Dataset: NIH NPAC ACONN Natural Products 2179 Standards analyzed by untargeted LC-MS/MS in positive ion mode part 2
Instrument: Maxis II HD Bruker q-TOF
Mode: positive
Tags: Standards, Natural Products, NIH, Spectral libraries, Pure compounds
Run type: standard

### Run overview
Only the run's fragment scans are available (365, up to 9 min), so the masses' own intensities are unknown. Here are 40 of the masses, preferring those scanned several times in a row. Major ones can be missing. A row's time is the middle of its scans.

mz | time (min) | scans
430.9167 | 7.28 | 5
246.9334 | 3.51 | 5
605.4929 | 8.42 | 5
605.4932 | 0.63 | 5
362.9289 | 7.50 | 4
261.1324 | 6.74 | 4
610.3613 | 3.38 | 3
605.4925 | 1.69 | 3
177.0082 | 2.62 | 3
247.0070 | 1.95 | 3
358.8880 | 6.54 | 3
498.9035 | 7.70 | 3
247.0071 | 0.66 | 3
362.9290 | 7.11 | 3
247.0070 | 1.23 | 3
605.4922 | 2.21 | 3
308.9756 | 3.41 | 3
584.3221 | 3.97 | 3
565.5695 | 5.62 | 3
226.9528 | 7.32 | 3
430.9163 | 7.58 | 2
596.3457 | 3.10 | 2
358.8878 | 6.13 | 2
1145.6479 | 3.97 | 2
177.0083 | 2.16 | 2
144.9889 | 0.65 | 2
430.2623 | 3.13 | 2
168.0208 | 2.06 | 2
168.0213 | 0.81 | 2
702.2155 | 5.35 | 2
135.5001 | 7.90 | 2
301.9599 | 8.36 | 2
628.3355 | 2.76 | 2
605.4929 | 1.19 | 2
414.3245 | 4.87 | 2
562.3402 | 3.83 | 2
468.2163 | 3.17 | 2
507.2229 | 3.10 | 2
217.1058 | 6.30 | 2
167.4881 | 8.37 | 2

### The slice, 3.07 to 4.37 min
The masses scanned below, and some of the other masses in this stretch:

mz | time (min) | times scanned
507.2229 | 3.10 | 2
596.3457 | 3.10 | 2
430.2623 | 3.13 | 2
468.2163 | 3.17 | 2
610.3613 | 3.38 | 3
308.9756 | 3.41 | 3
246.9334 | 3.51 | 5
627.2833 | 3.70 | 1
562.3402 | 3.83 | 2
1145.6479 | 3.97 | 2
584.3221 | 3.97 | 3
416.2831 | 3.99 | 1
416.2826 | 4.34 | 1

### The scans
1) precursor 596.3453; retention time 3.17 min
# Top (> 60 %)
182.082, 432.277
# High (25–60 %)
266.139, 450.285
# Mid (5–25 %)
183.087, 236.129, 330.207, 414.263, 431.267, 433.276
Likely formula C31H49NO10 ([M+H]+, ion C31H50NO10+).

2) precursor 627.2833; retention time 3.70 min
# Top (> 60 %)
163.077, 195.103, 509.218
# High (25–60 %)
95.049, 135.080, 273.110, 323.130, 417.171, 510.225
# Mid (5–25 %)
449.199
Best structure, with high confidence: CC=C(C)C(=O)OC1C2(O)CC3=C4CC(=O)OC(c5ccoc5)C4(C)CCC3C(C)(C2=O)C(C(OC(C)=O)C(=O)OC)C1(C)C (C34H42O11, [M+H]+).
Structure candidates for C34H42O11 [M+H]+, most likely first: CC=C(C)C(=O)OC1C2(O)CC3=C4CC(=O)OC(c5ccoc5)C4(C)CCC3C(C)(C2=O)C(C(OC(C)=O)C(=O)OC)C1(C)C: 1.00; not listed: 0.00

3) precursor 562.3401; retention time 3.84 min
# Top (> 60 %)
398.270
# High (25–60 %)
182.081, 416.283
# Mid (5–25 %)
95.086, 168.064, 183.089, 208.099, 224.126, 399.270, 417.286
Likely formula C31H47NO8 ([M+H]+, ion C31H48NO8+).
Structure candidates for C31H47NO8 [M+H]+, most likely first: 3'-Deoxytalopiericidin A1, CC=C(C)C(O)C(C)C=C(C)C=CCC(C)=CCc1nc(OC)c(OC)c(OC2OC(C)C(O)C(O)C2O)c1C: 0.22; not listed: 0.78

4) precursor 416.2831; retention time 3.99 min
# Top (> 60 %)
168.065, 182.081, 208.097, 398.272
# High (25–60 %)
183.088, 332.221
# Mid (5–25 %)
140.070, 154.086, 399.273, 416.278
Likely formula C25H37NO4 ([M+H]+, ion C25H38NO4+).
Structure candidates for C25H37NO4 [M+H]+, most likely first: Piericidin-A1-CD, CC=C(C)C(O)C(C)C=C(C)C=CCC(C)=CCc1[nH]c(OC)c(OC)c(=O)c1C: 0.42; CC=C(C)C(O)C(C)C=CC(C)=CCC(C)=CCc1[nH]c(OC)c(OC)c(=O)c1C: 0.08; COc1[nH]c(CC=C(C)CC=CC(C)=CC(C)C=C(C)C(C)O)c(C)c(=O)c1OC: 0.05; CC=CC(OC)C(C)C=C(C)C=CCC(C)=CCc1[nH]c(OC)c(OC)c(=O)c1C: 0.05; not listed: 0.40

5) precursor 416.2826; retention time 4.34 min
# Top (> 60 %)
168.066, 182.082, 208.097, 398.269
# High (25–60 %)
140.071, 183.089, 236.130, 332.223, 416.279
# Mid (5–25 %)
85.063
Likely formula C25H37NO4 ([M+H]+, ion C25H38NO4+).
Structure candidates for C25H37NO4 [M+H]+, most likely first: Piericidin-A1-CD, CC=C(C)C(O)C(C)C=C(C)C=CCC(C)=CCc1[nH]c(OC)c(OC)c(=O)c1C: 0.42; CC=C(C)C(O)C(C)C=CC(C)=CCC(C)=CCc1[nH]c(OC)c(OC)c(=O)c1C: 0.08; COc1[nH]c(CC=C(C)CC=CC(C)=CC(C)C=C(C)C(C)O)c(C)c(=O)c1OC: 0.05; CC=CC(OC)C(C)C=C(C)C=CCC(C)=CCc1[nH]c(OC)c(OC)c(=O)c1C: 0.05; not listed: 0.40

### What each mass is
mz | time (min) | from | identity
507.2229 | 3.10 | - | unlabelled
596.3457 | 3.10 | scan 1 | probably C31H49NO10 [M+H]+
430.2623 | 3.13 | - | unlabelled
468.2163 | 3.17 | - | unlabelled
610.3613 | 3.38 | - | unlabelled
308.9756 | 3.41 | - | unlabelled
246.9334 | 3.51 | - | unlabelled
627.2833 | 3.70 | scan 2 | CC=C(C)C(=O)OC1C2(O)CC3=C4CC(=O)OC(c5ccoc5)C4(C)CCC3C(C)(C2=O)C(C(OC(C)=O)C(=O)OC)C1(C)C, C34H42O11 [M+H]+
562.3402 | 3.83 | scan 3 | probably C31H47NO8 [M+H]+
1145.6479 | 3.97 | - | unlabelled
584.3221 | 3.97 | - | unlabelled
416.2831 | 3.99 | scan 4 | probably C25H37NO4 [M+H]+
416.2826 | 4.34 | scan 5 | probably C25H37NO4 [M+H]+